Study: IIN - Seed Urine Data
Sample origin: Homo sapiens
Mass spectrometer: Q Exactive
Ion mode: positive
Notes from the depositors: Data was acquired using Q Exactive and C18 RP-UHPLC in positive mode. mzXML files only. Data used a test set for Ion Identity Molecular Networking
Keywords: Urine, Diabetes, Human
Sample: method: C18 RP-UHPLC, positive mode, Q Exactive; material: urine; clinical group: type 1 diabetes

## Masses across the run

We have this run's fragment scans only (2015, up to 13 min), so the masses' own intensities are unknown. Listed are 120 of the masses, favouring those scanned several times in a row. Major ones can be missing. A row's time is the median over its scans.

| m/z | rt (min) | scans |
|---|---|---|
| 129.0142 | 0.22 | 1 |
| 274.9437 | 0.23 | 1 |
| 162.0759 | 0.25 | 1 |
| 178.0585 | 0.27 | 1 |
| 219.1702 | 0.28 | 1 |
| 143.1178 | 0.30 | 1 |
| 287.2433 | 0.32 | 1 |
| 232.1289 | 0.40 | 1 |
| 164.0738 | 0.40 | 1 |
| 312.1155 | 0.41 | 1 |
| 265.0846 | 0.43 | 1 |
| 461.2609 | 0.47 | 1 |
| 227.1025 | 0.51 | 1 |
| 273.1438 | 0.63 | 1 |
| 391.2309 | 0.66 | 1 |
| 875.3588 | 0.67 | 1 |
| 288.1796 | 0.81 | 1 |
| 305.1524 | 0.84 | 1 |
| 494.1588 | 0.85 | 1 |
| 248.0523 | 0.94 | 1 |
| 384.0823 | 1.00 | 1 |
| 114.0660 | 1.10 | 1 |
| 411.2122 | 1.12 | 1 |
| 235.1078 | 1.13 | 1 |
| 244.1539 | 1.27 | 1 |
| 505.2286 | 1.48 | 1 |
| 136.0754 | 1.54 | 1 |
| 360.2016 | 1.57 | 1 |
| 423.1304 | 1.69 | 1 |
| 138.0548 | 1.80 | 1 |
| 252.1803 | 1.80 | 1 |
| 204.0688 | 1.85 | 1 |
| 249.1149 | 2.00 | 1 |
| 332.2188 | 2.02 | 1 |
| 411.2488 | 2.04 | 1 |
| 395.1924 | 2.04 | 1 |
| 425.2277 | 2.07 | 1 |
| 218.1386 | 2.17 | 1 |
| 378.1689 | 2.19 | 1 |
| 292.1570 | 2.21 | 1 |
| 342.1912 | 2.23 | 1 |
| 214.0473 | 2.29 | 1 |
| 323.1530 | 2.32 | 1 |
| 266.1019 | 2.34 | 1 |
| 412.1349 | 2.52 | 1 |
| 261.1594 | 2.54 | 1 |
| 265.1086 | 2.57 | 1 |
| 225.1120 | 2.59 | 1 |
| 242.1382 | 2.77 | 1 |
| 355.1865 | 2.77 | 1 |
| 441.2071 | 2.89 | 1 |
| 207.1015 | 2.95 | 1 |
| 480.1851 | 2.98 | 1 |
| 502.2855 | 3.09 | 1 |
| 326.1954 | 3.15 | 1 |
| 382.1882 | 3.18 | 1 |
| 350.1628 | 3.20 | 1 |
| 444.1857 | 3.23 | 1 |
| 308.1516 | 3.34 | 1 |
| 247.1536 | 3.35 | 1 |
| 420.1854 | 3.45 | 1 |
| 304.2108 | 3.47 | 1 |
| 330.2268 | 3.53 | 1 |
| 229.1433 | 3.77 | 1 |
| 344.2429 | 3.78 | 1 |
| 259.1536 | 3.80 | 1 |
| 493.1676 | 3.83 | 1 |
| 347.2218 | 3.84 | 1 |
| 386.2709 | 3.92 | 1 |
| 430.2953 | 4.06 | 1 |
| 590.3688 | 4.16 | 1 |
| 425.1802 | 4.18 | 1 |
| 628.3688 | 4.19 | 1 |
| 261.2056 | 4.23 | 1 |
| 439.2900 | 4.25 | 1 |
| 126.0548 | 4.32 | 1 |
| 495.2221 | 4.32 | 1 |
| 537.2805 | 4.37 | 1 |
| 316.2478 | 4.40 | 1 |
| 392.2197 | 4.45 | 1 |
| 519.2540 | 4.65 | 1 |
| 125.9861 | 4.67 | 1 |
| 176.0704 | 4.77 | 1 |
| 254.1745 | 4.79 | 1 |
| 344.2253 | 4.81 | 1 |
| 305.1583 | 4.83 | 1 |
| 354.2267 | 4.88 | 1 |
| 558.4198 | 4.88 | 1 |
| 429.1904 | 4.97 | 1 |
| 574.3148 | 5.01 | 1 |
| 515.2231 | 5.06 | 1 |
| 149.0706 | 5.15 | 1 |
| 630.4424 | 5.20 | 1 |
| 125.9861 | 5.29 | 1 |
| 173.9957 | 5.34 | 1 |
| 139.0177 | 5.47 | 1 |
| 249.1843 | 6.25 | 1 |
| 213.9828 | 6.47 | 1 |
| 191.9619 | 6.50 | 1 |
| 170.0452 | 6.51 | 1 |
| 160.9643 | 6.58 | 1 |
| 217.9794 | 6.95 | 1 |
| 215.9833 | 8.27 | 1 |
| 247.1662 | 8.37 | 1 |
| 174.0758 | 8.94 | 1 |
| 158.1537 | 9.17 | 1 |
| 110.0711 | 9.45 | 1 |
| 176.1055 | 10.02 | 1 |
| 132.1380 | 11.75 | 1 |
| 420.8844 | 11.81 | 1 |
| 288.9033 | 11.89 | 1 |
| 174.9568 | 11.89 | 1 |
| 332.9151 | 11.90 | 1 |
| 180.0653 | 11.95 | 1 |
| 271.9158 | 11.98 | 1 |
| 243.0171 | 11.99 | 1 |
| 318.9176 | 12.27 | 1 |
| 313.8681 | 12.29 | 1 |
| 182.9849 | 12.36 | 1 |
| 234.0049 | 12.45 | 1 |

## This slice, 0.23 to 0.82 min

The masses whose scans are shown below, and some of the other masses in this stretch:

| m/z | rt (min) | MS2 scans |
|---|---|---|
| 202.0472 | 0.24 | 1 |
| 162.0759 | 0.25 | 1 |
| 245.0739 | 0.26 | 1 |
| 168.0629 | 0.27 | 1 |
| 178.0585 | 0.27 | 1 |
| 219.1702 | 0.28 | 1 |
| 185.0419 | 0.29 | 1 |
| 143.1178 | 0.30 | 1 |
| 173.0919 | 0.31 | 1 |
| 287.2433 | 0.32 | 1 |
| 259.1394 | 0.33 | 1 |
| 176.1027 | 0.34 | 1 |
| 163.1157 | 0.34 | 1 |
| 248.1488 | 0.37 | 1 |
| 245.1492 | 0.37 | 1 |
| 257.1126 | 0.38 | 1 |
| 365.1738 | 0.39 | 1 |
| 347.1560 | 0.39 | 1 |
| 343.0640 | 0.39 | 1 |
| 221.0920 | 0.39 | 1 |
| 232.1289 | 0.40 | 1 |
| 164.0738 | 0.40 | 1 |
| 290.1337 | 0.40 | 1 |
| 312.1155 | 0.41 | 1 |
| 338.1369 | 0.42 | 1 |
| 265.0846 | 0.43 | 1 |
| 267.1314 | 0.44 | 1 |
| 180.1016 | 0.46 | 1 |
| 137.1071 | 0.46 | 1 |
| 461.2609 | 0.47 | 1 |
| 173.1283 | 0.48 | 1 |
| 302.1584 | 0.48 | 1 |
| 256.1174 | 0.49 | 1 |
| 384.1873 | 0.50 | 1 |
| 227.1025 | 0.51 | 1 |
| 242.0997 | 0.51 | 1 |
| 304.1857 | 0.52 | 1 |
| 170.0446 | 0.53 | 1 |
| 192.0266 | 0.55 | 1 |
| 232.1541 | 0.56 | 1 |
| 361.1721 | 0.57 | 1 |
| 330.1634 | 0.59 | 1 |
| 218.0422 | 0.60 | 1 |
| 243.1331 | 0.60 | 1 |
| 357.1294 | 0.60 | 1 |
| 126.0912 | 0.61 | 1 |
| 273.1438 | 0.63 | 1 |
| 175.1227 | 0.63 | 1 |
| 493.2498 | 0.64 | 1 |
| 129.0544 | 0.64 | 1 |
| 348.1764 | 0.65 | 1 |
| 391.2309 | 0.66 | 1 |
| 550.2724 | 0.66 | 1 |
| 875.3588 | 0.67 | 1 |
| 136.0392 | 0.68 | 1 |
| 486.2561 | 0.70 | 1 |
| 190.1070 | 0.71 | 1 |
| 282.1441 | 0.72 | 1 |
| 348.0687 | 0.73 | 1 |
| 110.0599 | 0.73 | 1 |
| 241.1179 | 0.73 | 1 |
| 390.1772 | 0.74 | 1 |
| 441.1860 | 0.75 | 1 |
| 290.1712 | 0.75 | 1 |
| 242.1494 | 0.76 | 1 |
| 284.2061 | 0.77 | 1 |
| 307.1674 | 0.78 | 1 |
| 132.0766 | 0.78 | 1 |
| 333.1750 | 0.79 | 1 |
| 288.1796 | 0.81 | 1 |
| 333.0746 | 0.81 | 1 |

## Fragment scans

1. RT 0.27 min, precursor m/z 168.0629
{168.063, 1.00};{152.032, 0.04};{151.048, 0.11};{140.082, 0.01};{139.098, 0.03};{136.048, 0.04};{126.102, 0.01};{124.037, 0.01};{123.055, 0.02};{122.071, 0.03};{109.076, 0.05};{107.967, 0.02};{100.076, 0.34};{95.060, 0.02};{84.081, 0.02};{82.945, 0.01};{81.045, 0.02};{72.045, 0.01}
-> Likely formula C6H11NO3 ([M+Na]+, ion C6H11NNaO3+). This ion alone may not settle the call. Confidence 0.91.
Annotated peaks: m/z 84.081 C5H10N+ (CHNaO3 lost) | m/z 100.076 C5H10NO+ (CHNaO2 lost) | m/z 152.032 C5H7NNaO3+ (CH4 lost) | m/z 168.063 C6H11NNaO3+ precursor

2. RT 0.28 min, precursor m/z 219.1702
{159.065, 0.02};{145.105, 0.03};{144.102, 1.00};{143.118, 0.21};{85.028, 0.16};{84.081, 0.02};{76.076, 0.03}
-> Formula candidates: C10H23N2O3+ 0.78. Under C10H23N2O3+: assigned ions: 144.102 C7H14NO2+, 143.118 C7H15N2O+, 85.028 C4H5O2+.

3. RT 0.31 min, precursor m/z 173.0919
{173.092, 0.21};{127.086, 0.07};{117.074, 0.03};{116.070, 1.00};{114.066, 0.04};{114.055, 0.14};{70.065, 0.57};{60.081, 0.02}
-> Ion formula C7H13N2O3+; adduct and structure open. Confidence 1.00. Likely class: Carboxylic acids and derivatives.
Annotated peaks: m/z 70.065 C4H8N+ | m/z 114.055 C5H8NO2+ (C2H5NO lost) | m/z 116.070 C5H10NO2+ (C2H3NO lost) | m/z 127.086 C6H11N2O+ (CH2O2 lost) | m/z 173.092 C7H13N2O3+ precursor

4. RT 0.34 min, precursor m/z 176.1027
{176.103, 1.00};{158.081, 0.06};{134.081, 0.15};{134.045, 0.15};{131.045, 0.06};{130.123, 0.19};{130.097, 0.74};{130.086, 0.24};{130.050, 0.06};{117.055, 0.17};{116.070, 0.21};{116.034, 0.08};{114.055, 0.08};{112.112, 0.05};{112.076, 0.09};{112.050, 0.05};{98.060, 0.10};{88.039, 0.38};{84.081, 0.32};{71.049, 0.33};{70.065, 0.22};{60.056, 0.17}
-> Likely formula C6H13N3O3 ([M+H]+, ion C6H14N3O3+). Confidence 0.99.
Annotated peaks: m/z 70.065 C4H8N+ | m/z 71.049 C4H7O+ | m/z 84.081 C5H10N+ (CH4N2O3 lost) | m/z 88.039 C3H6NO2+ (C3H8N2O lost) | m/z 98.060 C5H8NO+ (CH6N2O2 lost) | m/z 112.050 C4H6N3O+ | m/z 114.055 C5H8NO2+ (CH6N2O lost) | m/z 116.034 C4H6NO3+ (C2H8N2 lost) | m/z 116.070 C5H10NO2+ (CH4N2O lost) | m/z 117.055 C5H9O3+ (CH5N3 lost) | m/z 130.050 C5H8NO3+ (CH6N2 lost) | m/z 130.097 C5H12N3O+ (CH2O2 lost) | m/z 131.045 C4H7N2O3+ (C2H7N lost) | m/z 134.081 C5H12NO3+ (CH2N2 lost) | m/z 176.103 C6H14N3O3+ precursor
Ranked candidates for C6H13N3O3 [M+H]+: 5-Guanidino-2-hydroxypentanoic acid, N=C(N)NCCCC(O)C(=O)O (35%) | other (65%)

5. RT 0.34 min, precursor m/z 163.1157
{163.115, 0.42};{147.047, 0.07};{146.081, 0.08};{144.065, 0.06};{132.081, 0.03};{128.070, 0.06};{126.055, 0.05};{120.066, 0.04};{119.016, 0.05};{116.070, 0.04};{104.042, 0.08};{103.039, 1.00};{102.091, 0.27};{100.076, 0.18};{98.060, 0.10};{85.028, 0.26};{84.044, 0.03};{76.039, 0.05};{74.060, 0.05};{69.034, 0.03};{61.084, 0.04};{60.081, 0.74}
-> Ion formula C7H16NO3+; adduct and structure open. What was isolated is the M+1 isotope of that ion. Confidence 0.98.

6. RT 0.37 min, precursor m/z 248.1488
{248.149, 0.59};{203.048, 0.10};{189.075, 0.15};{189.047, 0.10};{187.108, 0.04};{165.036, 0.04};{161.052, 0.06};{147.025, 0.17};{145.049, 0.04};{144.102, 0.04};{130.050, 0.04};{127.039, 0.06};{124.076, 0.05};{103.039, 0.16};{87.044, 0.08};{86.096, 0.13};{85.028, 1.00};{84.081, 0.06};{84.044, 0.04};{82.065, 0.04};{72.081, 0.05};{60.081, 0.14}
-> [M+H]+ of CAR 4:0;O, C11H21NO5 (rule-based lipid annotation). Only the carbons, unsaturation and extra oxygens of the chain are known.
Annotated peaks: m/z 60.081 C3H10N+ | m/z 72.081 C4H10N+ | m/z 84.044 C4H6NO+ | m/z 84.081 C5H10N+ | m/z 85.028 C4H5O2+ | m/z 86.096 C5H12N+ | m/z 87.044 C4H7O2+ | m/z 103.039 C4H7O3+ | m/z 124.076 C7H10NO+ | m/z 127.039 C6H7O3+ | m/z 144.102 C7H14NO2+ | m/z 145.049 C6H9O4+ | m/z 189.075 C8H13O5+ (C3H9N lost) | m/z 248.149 C11H22NO5+ precursor

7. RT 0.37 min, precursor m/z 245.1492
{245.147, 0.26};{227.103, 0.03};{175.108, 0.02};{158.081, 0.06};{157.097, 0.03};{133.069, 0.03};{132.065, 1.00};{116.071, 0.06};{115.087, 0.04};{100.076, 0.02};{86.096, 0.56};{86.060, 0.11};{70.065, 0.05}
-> [M+H]+ of C11H20N2O4; a weak lead is CC(C)CC(N)C(=O)N1CC(O)CC1C(=O)O or something close to it. Confidence 0.69.
Annotated peaks: m/z 70.065 C4H8N+ | m/z 86.060 C4H8NO+ | m/z 86.096 C5H12N+ | m/z 116.071 C5H10NO2+ | m/z 132.065 C5H10NO3+ | m/z 158.081 C7H12NO3+ (C4H9NO lost) | m/z 245.147 C11H21N2O4+ precursor

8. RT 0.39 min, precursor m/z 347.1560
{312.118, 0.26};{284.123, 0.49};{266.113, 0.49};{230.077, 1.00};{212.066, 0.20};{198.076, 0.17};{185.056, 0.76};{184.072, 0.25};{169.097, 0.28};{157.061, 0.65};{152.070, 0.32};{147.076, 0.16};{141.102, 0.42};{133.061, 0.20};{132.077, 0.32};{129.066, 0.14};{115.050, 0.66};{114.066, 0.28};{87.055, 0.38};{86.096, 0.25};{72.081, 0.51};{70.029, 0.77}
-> Likely formula C13H22N4O7 ([M+H]+, ion C13H23N4O7+). Confidence 0.98.
Annotated peaks: m/z 70.029 C3H4NO+ | m/z 72.081 C4H10N+ | m/z 86.096 C5H12N+ | m/z 87.055 C3H7N2O+ | m/z 114.066 C4H8N3O+ | m/z 115.050 C4H7N2O2+ | m/z 129.066 C5H9N2O2+ | m/z 132.077 C4H10N3O2+ | m/z 133.061 C4H9N2O3+ | m/z 141.102 C7H13N2O+ | m/z 147.076 C5H11N2O3+ | m/z 152.070 C8H10NO2+ | m/z 157.061 C6H9N2O3+ | m/z 169.097 C8H13N2O2+ | m/z 184.072 C7H10N3O3+ | m/z 185.056 C7H9N2O4+ | m/z 198.076 C9H12NO4+ | m/z 212.066 C8H10N3O4+ | m/z 230.077 C8H12N3O5+ | m/z 266.113 C12H16N3O4+ | m/z 284.123 C12H18N3O5+ (CH5NO2 lost) | m/z 312.118 C13H18N3O6+ (H2O + NH3 lost)

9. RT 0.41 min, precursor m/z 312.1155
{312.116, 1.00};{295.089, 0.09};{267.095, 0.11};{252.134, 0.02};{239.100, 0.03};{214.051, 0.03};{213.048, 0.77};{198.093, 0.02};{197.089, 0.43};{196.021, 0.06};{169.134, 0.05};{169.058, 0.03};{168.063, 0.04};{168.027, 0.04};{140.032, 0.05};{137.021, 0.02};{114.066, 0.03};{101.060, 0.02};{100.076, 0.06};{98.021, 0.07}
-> Likely formula C11H19N3O6 ([M+Na]+, ion C11H19N3NaO6+). Confidence 0.99.
Annotated peaks: m/z 98.021 C2H5NNaO2+ | m/z 100.076 C5H10NO+ | m/z 114.066 C4H8N3O+ | m/z 140.032 C4H7NNaO3+ | m/z 168.027 C5H7NNaO4+ | m/z 168.063 C6H11NNaO3+ | m/z 169.134 C9H17N2O+ | m/z 196.021 C6H7NNaO5+ | m/z 197.089 C7H14N2NaO3+ | m/z 213.048 C6H10N2NaO5+ (C5H9NO lost) | m/z 267.095 C10H16N2NaO5+ (CH3NO lost) | m/z 295.089 C11H16N2NaO6+ (NH3 lost) | m/z 312.116 C11H19N3NaO6+ precursor

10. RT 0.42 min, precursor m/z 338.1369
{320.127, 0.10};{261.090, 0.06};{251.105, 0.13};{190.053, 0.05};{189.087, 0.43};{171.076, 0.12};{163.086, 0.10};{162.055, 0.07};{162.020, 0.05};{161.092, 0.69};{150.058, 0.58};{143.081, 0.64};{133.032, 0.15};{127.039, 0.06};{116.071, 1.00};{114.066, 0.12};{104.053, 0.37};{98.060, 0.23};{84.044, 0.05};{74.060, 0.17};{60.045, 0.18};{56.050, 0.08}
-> [M+H]+ of C12H23N3O6S; a weak lead is Ser-Thr-Met, CSCCC(NC(=O)C(NC(=O)C(N)CO)C(C)O)C(=O)O or something close to it. Confidence 0.51.
Annotated peaks: m/z 56.050 C3H6N+ | m/z 60.045 C2H6NO+ | m/z 74.060 C3H8NO+ | m/z 84.044 C4H6NO+ | m/z 98.060 C5H8NO+ | m/z 104.053 C4H10NS+ | m/z 114.066 C4H8N3O+ | m/z 116.071 C5H10NO2+ | m/z 127.039 C6H7O3+ | m/z 133.032 C5H9O2S+ | m/z 143.081 C6H11N2O2+ | m/z 150.058 C5H12NO2S+ | m/z 161.092 C6H13N2O3+ | m/z 162.055 C9H8NO2+ | m/z 163.086 C9H11N2O+ | m/z 171.076 C7H11N2O3+ | m/z 189.087 C7H13N2O4+ | m/z 190.053 C7H12NO3S+ | m/z 251.105 C9H19N2O4S+ (C3H5NO2 lost) | m/z 261.090 C10H17N2O4S+ (C2H7NO2 lost) | m/z 320.127 C12H22N3O5S+ (H2O lost)
Ranked candidates for C12H23N3O6S [M+H]+: Ser-Thr-Met, CSCCC(NC(=O)C(NC(=O)C(N)CO)C(C)O)C(=O)O (41%) | other (59%)

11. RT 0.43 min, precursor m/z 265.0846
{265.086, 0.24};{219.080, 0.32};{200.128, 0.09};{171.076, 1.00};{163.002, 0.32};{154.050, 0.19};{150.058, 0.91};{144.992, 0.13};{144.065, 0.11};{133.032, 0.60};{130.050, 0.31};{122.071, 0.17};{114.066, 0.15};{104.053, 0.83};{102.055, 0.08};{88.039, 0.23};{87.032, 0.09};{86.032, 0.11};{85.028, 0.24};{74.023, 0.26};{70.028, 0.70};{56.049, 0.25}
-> Likely formula C9H16N2O5S ([M+H]+, ion C9H17N2O5S+). Confidence 1.00.
Annotated peaks: m/z 56.049 C3H6N+ | m/z 70.028 C3H4NO+ | m/z 74.023 C2H4NO2+ | m/z 85.028 C4H5O2+ | m/z 88.039 C3H6NO2+ | m/z 102.055 C4H8NO2+ | m/z 104.053 C4H10NS+ | m/z 130.050 C5H8NO3+ | m/z 133.032 C5H9O2S+ | m/z 144.065 C6H10NO3+ | m/z 150.058 C5H12NO2S+ | m/z 154.050 C7H8NO3+ | m/z 171.076 C7H11N2O3+ (C2H6O2S lost) | m/z 219.080 C8H15N2O3S+ (CH2O2 lost) | m/z 265.086 C9H17N2O5S+ precursor
Ranked candidates for C9H16N2O5S [M+H]+: CSCCC(NC(=O)CC(N)C(=O)O)C(=O)O (15%) | other (85%)

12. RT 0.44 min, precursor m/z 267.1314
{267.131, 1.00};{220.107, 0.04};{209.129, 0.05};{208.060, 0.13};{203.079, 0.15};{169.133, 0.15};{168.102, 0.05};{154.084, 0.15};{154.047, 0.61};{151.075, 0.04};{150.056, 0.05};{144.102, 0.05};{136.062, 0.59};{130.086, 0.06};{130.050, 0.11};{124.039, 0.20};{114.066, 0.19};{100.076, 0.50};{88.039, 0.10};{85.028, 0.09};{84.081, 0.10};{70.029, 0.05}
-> Elutes with scan 7, and the two masses fit one molecule, C11H20N2O4, as [M+H]+ there and [M+Na]+ here. That would make the ion C11H20N2NaO4+.
Annotated peaks: m/z 70.029 C3H4NO+ | m/z 84.081 C5H10N+ | m/z 85.028 C4H5O2+ | m/z 88.039 C3H6NO2+ | m/z 100.076 C5H10NO+ | m/z 124.039 C6H6NO2+ | m/z 130.050 C5H8NO3+ | m/z 130.086 C6H12NO2+ | m/z 144.102 C7H14NO2+ | m/z 150.056 C8H8NO2+ | m/z 151.075 C9H11O2+ | m/z 154.047 C5H9NNaO3+ | m/z 154.084 C6H13NNaO2+ | m/z 168.102 C9H14NO2+ (C2H6NNaO2 lost) | m/z 169.133 C9H17N2O+ (C2H3NaO3 lost) | m/z 209.129 C11H17N2O2+ | m/z 267.131 C11H20N2NaO4+ precursor

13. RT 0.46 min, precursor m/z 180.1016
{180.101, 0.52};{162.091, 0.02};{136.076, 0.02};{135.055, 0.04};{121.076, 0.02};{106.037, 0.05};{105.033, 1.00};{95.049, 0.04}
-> Ion formula C10H14NO2+; adduct and structure open. Confidence 1.00.
Annotated peaks: m/z 105.033 C7H5O+ (C3H9NO lost) | m/z 180.101 C10H14NO2+ precursor

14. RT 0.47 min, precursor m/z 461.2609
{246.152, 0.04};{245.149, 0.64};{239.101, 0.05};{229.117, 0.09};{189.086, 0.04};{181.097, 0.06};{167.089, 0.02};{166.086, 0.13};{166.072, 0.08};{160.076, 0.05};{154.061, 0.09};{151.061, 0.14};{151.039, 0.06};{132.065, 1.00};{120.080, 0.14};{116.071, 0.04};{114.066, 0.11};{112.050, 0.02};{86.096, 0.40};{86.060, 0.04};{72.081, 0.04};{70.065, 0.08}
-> Likely formula C20H33N3O8 ([M+NH4]+, ion C20H37N4O8+). Confidence 0.83.
Annotated peaks: m/z 70.065 C4H8N+ | m/z 86.060 C4H8NO+ | m/z 86.096 C5H12N+ | m/z 114.066 C4H8N3O+ | m/z 116.071 C5H10NO2+ | m/z 120.080 C8H10N+ | m/z 132.065 C5H10NO3+ | m/z 151.039 C8H7O3+ | m/z 151.061 C6H7N4O+ | m/z 154.061 C6H8N3O2+ | m/z 160.076 C10H10NO+ | m/z 166.086 C9H12NO2+ | m/z 181.097 C9H13N2O2+ | m/z 229.117 C10H17N2O4+ | m/z 245.149 C11H21N2O4+

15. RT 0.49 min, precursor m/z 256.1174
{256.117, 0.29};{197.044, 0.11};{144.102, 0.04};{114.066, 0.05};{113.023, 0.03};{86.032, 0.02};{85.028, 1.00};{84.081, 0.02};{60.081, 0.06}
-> Ion formula C12H18NO5+; adduct and structure open. Confidence 0.99.
Annotated peaks: m/z 60.081 C3H10N+ | m/z 85.028 C4H5O2+ | m/z 197.044 C9H9O5+ (C3H9N lost) | m/z 256.117 C12H18NO5+ precursor

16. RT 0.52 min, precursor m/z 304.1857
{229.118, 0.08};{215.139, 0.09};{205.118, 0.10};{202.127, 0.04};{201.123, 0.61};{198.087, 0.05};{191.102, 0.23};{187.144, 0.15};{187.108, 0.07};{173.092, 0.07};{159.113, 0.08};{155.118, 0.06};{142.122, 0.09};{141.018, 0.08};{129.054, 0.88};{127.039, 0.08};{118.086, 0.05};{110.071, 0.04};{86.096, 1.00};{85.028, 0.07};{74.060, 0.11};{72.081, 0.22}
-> Fragments with one fitting formula: 173.092 C7H13N2O3+, 159.113 C7H15N2O2+, 155.118 C8H15N2O+, 142.122 C8H16NO+, 129.054 C6H9O3+, 127.039 C6H7O3+, 118.086 C5H12NO2+, 86.096 C5H12N+, 85.028 C4H5O2+, 74.060 C3H8NO+, 72.081 C4H10N+. Formula candidates: C13H26N3O5+ 0.31.

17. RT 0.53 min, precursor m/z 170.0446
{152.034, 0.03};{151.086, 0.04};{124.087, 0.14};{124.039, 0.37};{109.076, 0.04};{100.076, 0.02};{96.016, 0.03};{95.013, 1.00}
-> C7H7NO4, seen as [M+H]+; assigned to N-(2-furoyl)glycine, O=C(O)CNC(=O)c1ccco1. Confidence 0.96.
Annotated peaks: m/z 95.013 C5H3O2+ (piece *C(=O)c1ccco1) | m/z 124.039 C6H6NO2+ (CH2O2 lost)
Ranked candidates for C7H7NO4 [M+H]+: N-(2-furoyl)glycine, O=C(O)CNC(=O)c1ccco1 (96%) | other (4%)

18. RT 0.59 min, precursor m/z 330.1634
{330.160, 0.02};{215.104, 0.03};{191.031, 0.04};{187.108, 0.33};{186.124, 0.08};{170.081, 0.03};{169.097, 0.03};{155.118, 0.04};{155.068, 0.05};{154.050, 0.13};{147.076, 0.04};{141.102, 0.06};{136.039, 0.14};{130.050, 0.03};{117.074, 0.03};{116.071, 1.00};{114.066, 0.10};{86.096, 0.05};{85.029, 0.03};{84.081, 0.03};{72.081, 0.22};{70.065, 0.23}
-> [M+H]+ of C14H23N3O6; a weak lead is Asp-Val-Pro, CC(C)C(NC(=O)C(N)CC(=O)O)C(=O)N1CCCC1C(=O)O or something close to it. Confidence 0.64.
Annotated peaks: m/z 70.065 C4H8N+ | m/z 72.081 C4H10N+ | m/z 86.096 C5H12N+ | m/z 114.066 C4H8N3O+ | m/z 116.071 C5H10NO2+ | m/z 136.039 C7H6NO2+ | m/z 141.102 C7H13N2O+ | m/z 154.050 C7H8NO3+ | m/z 155.118 C8H15N2O+ | m/z 186.124 C8H16N3O2+ | m/z 187.108 C8H15N2O3+

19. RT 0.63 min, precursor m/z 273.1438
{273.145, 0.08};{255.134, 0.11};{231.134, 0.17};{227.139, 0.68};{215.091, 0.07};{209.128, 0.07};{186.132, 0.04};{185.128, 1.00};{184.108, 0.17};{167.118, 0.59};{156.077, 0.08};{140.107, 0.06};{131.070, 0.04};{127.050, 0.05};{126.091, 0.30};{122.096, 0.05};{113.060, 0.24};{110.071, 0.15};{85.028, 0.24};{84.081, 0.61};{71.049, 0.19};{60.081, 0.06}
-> Likely formula C12H20N2O5 ([M+H]+, ion C12H21N2O5+). Confidence 0.95.
Annotated peaks: m/z 60.081 C3H10N+ | m/z 71.049 C4H7O+ | m/z 84.081 C5H10N+ | m/z 85.028 C4H5O2+ | m/z 113.060 C6H9O2+ | m/z 122.096 C8H12N+ | m/z 126.091 C7H12NO+ | m/z 127.050 C5H7N2O2+ | m/z 131.070 C6H11O3+ | m/z 140.107 C8H14NO+ | m/z 167.118 C9H15N2O+ | m/z 185.128 C9H17N2O2+ (C3H4O3 lost) | m/z 209.128 C11H17N2O2+ (CH2O2 + H2O lost) | m/z 215.091 C10H15O5+ (C2H6N2 lost) | m/z 227.139 C11H19N2O3+ (CH2O2 lost) | m/z 231.134 C10H19N2O4+ (C2H2O lost) | m/z 255.134 C12H19N2O4+ (H2O lost) | m/z 273.145 C12H21N2O5+ precursor
Ranked candidates for C12H20N2O5 [M+H]+: 2-acetamido-6-(4-hydroxy-2-oxopyrrolidin-1-yl)hexanoic acid, CC(=O)NC(CCCCN1CC(O)CC1=O)C(=O)O (10%) | other (90%)

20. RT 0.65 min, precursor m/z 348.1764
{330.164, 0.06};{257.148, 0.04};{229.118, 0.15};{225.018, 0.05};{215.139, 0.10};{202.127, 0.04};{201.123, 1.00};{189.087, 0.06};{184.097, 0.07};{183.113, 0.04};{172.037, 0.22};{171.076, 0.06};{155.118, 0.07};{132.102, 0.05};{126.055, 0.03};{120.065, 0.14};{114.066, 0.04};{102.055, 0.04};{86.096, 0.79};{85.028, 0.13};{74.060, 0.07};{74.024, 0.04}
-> Likely formula C14H25N3O7 ([M+H]+, ion C14H26N3O7+). Confidence 0.98.
Annotated peaks: m/z 74.060 C3H8NO+ | m/z 85.028 C4H5O2+ | m/z 86.096 C5H12N+ | m/z 102.055 C4H8NO2+ | m/z 120.065 C4H10NO3+ | m/z 132.102 C6H14NO2+ | m/z 155.118 C8H15N2O+ | m/z 171.076 C7H11N2O3+ | m/z 172.037 C7H8O5+• | m/z 184.097 C9H14NO3+ | m/z 189.087 C7H13N2O4+ | m/z 201.123 C9H17N2O3+ | m/z 215.139 C10H19N2O3+ | m/z 229.118 C10H17N2O4+

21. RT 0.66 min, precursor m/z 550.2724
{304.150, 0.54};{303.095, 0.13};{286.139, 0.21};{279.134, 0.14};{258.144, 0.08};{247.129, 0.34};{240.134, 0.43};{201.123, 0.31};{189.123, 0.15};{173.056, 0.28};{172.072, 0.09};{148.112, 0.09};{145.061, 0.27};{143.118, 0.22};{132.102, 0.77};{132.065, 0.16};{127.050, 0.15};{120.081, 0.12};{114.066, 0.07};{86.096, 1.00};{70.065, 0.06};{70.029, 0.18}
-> Fragments with one fitting formula: 173.056 C6H9N2O4+, 148.112 C10H14N+, 145.061 C5H9N2O3+, 143.118 C7H15N2O+, 132.102 C6H14NO2+, 132.065 C5H10NO3+, 127.050 C5H7N2O2+, 120.081 C8H10N+, 114.066 C4H8N3O+, 86.096 C5H12N+, 70.065 C4H8N+, 70.029 C3H4NO+.

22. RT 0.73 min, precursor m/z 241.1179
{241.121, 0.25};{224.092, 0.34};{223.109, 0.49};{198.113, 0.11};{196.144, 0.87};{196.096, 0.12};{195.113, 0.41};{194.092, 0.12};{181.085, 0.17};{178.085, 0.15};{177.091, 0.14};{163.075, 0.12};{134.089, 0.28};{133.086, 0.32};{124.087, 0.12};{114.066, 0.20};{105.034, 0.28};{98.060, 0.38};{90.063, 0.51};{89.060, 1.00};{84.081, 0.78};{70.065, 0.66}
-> Ion formula C11H17N2O4+; adduct and structure open. Confidence 0.98.
Annotated peaks: m/z 70.065 C4H8N+ | m/z 84.081 C5H10N+ | m/z 89.060 C4H9O2+ | m/z 98.060 C5H8NO+ | m/z 105.034 C7H5O+ | m/z 133.086 C6H13O3+ | m/z 163.075 C10H11O2+ (CH6N2O2 lost) | m/z 181.085 C10H13O3+ (CH4N2O lost) | m/z 195.113 C10H15N2O2+ (CH2O2 lost) | m/z 196.096 C10H14NO3+ (CH3NO lost) | m/z 198.113 C10H16NO3+ (HNCO lost) | m/z 224.092 C11H14NO4+ (NH3 lost) | m/z 241.121 C11H17N2O4+ precursor

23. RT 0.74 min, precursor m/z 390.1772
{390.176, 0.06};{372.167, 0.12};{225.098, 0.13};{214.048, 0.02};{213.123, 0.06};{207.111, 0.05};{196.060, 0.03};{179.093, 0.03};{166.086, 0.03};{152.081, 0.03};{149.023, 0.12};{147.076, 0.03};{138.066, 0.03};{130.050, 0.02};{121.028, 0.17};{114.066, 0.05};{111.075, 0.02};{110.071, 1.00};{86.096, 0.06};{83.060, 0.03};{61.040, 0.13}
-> Likely NC(Cc1cnc[nH]1)C(=O)NC(CO)C(=O)NC(Cc1ccccc1)C(=O)O or a close isomer (C18H23N5O5, [M+H]+). Confidence 0.76.
Annotated peaks: m/z 86.096 C5H12N+ | m/z 110.071 C5H8N3+ | m/z 114.066 C4H8N3O+ | m/z 121.028 C7H5O2+ | m/z 149.023 C8H5O3+ | m/z 213.123 C10H17N2O3+ | m/z 225.098 C9H13N4O3+ | m/z 372.167 C18H22N5O4+ (H2O lost) | m/z 390.176 C18H24N5O5+ precursor

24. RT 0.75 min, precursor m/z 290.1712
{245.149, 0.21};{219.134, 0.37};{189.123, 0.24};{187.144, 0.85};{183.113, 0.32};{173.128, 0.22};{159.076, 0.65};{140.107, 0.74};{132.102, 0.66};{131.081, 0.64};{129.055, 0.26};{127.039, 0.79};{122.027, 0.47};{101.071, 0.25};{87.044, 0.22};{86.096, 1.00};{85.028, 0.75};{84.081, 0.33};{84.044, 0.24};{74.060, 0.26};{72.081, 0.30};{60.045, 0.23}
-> Likely formula C12H23N3O5 ([M+H]+, ion C12H24N3O5+). Confidence 0.96.
Annotated peaks: m/z 60.045 C2H6NO+ | m/z 72.081 C4H10N+ | m/z 74.060 C3H8NO+ | m/z 84.044 C4H6NO+ | m/z 84.081 C5H10N+ | m/z 85.028 C4H5O2+ | m/z 86.096 C5H12N+ | m/z 87.044 C4H7O2+ | m/z 101.071 C4H9N2O+ | m/z 127.039 C6H7O3+ | m/z 129.055 C6H9O3+ | m/z 131.081 C5H11N2O2+ | m/z 132.102 C6H14NO2+ | m/z 140.107 C8H14NO+ | m/z 159.076 C6H11N2O3+ | m/z 173.128 C8H17N2O2+ | m/z 183.113 C9H15N2O2+ | m/z 187.144 C9H19N2O2+ | m/z 189.123 C8H17N2O3+ | m/z 219.134 C9H19N2O4+ (C3H5NO lost) | m/z 245.149 C11H21N2O4+ (CH3NO lost)

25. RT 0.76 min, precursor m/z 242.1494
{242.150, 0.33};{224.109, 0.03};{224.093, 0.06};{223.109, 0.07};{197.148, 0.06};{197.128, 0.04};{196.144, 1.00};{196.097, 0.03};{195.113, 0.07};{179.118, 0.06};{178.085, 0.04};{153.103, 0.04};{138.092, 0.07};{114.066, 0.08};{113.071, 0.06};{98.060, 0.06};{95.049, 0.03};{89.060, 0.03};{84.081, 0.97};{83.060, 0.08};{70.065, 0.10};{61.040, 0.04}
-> Likely formula C11H19N3O3 ([M+H]+, ion C11H20N3O3+). Confidence 0.84.
Annotated peaks: m/z 70.065 C4H8N+ | m/z 83.060 C4H7N2+ | m/z 84.081 C5H10N+ | m/z 98.060 C5H8NO+ | m/z 113.071 C5H9N2O+ | m/z 114.066 C4H8N3O+ | m/z 138.092 C8H12NO+ | m/z 179.118 C10H15N2O+ (CH5NO2 lost) | m/z 195.113 C10H15N2O2+ (CH5NO lost) | m/z 196.144 C10H18N3O+ (CH2O2 lost) | m/z 242.150 C11H20N3O3+ precursor
Ranked candidates for C11H19N3O3 [M+H]+: N6-[(2R)-3,4-Dihydro-2H-pyrrol-2-ylcarbonyl]-lysine, NC(CCCCNC(=O)C1CCC=N1)C(=O)O (33%) | 2-amino-6-[[(2S)-2-aminopent-4-ynoyl]amino]hexanoic acid, C#CCC(N)C(=O)NCCCCC(N)C(=O)O (5%) | other (62%)

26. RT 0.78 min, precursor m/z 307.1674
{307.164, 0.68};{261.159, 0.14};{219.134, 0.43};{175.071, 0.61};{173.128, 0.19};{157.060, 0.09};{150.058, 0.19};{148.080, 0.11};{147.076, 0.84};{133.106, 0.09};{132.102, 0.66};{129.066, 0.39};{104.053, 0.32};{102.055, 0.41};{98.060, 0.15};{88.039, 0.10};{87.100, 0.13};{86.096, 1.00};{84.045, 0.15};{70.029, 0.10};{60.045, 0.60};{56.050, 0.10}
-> Formula candidates: C13H27N2O4S+ 0.82. The first would be C13H26N2O4S as [M+H]+. Under C13H27N2O4S+: assigned product ions: 219.134 C9H19N2O4+, 175.071 C6H11N2O4+, 173.128 C8H17N2O2+, 157.060 C6H9N2O3+, 150.058 C5H12NO2S+, 147.076 C5H11N2O3+, 132.102 C6H14NO2+, 129.066 C5H9N2O2+, 104.053 C4H10NS+, 102.055 C4H8NO2+, 98.060 C5H8NO+, 88.039 C3H6NO2+, 86.096 C5H12N+, 84.045 C4H6NO+, 70.029 C3H4NO+, 60.045 C2H6NO+, 56.050 C3H6N+.

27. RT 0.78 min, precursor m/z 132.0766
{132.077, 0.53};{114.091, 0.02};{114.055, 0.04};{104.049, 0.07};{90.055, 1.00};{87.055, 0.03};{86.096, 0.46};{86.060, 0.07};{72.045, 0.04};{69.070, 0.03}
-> Ion formula C4H10N3O2+; adduct and structure open. May be an in-source fragment. Confidence 1.00.
Annotated peaks: m/z 90.055 C3H8NO2+ (CH2N2 lost) | m/z 132.077 C4H10N3O2+ precursor

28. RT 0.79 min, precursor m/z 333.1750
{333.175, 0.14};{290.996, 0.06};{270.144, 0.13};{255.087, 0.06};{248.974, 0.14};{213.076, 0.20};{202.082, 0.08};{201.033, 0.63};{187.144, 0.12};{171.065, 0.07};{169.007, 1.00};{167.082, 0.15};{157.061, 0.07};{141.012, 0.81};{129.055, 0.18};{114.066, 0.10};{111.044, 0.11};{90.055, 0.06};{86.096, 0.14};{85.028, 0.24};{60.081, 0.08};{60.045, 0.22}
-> Fragments with one fitting formula: 167.082 C8H11N2O2+, 157.061 C6H9N2O3+, 129.055 C6H9O3+, 114.066 C4H8N3O+, 111.044 C6H7O2+, 90.055 C3H8NO2+, 86.096 C5H12N+, 85.028 C4H5O2+, 60.081 C3H10N+, 60.045 C2H6NO+.

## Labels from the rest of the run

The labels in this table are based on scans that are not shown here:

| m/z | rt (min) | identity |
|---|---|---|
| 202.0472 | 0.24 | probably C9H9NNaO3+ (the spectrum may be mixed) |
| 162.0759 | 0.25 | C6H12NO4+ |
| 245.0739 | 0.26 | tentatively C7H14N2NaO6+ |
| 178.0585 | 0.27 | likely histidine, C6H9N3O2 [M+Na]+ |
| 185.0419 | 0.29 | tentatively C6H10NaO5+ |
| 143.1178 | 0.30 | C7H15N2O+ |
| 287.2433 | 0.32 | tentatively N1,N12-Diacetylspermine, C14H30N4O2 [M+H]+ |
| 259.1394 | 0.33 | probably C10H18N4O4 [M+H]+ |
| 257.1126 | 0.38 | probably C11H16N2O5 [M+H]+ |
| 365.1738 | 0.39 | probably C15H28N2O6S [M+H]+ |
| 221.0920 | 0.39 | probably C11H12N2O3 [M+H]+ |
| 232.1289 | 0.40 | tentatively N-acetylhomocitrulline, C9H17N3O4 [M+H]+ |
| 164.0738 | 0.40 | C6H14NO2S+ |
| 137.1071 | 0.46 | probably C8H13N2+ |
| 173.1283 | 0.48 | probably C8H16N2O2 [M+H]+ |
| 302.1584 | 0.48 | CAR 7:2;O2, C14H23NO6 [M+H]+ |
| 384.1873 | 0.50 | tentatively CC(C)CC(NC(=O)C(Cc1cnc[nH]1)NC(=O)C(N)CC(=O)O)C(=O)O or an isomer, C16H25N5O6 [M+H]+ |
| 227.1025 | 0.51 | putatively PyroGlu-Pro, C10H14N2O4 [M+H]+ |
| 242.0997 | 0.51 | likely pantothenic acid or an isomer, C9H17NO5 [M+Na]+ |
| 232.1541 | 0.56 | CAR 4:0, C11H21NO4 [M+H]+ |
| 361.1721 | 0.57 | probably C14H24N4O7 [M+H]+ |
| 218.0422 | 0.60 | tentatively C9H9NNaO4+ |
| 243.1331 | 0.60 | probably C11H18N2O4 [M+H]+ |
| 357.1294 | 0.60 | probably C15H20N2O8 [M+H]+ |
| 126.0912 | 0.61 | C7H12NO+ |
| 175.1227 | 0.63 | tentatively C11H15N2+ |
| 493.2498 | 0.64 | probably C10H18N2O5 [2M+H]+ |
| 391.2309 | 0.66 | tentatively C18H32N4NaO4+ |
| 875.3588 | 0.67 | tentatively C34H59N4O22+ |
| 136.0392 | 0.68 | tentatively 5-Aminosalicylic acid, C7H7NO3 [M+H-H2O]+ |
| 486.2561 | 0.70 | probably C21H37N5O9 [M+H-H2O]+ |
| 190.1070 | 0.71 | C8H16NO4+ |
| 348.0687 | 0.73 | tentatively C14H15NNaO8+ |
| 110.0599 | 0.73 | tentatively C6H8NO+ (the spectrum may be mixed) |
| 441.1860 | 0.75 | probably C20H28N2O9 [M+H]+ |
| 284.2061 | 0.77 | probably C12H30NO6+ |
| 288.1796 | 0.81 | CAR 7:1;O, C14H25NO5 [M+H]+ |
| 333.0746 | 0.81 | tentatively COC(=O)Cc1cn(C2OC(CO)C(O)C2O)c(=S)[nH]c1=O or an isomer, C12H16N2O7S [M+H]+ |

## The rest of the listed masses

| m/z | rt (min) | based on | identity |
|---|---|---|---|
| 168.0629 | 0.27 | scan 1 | probably C6H11NO3 [M+Na]+ |
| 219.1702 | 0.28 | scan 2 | unlabelled |
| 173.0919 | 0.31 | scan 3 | C7H13N2O3+ |
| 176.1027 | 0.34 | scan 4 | probably C6H13N3O3 [M+H]+ |
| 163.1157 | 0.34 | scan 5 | perhaps an isotope peak of C7H16NO3+ |
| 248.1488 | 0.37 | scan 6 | CAR 4:0;O, C11H21NO5 [M+H]+ |
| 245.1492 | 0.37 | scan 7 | tentatively CC(C)CC(N)C(=O)N1CC(O)CC1C(=O)O or an isomer, C11H20N2O4 [M+H]+ |
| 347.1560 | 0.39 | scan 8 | probably C13H22N4O7 [M+H]+ |
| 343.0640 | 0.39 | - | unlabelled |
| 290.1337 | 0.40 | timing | probably [M+H]+ of the molecule that gives 312.1155 (C11H19N3O6) |
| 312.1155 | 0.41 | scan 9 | probably C11H19N3O6 [M+Na]+ |
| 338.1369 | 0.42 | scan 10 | tentatively Ser-Thr-Met or an isomer, C12H23N3O6S [M+H]+ |
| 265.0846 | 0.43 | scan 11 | probably C9H16N2O5S [M+H]+ |
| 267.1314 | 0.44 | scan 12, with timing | probably [M+Na]+ of the molecule that gives 245.1492 (tentatively CC(C)CC(N)C(=O)N1CC(O)CC1C(=O)O or an isomer) |
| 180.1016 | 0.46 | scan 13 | C10H14NO2+ |
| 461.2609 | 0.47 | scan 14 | probably C20H33N3O8 [M+NH4]+ |
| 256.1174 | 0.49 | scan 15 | C12H18NO5+ |
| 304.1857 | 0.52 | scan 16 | unlabelled |
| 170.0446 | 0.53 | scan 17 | N-(2-furoyl)glycine, C7H7NO4 [M+H]+ |
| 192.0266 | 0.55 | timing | probably [M+Na]+ of the molecule that gives 170.0446 (N-(2-furoyl)glycine) |
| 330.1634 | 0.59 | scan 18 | tentatively Asp-Val-Pro or an isomer, C14H23N3O6 [M+H]+ |
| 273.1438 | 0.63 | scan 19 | probably C12H20N2O5 [M+H]+ |
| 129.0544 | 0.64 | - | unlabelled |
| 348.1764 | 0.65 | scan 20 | probably C14H25N3O7 [M+H]+ |
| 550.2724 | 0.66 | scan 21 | unlabelled |
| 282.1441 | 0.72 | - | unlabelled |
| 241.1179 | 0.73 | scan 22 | C11H17N2O4+ |
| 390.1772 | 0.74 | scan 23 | likely NC(Cc1cnc[nH]1)C(=O)NC(CO)C(=O)NC(Cc1ccccc1)C(=O)O or an isomer, C18H23N5O5 [M+H]+ |
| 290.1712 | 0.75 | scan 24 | probably C12H23N3O5 [M+H]+ |
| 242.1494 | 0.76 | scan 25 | probably C11H19N3O3 [M+H]+ |
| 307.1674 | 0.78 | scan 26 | unlabelled |
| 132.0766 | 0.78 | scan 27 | C4H10N3O2+ |
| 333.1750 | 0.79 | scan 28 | unlabelled |

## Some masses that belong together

- At 0.37 min, 2 masses probably come from one molecule, tentatively CC(C)CC(N)C(=O)N1CC(O)CC1C(=O)O or an isomer (C11H20N2O4): 245.1492 [M+H]+ and 267.1314 [M+Na]+.
- At 0.41 min, 2 masses probably come from one molecule, C11H19N3O6: 312.1155 [M+Na]+ and 290.1337 [M+H]+.
- At 0.53 min, 2 masses probably come from one molecule, N-(2-furoyl)glycine (C7H7NO4): 170.0446 [M+H]+ and 192.0266 [M+Na]+.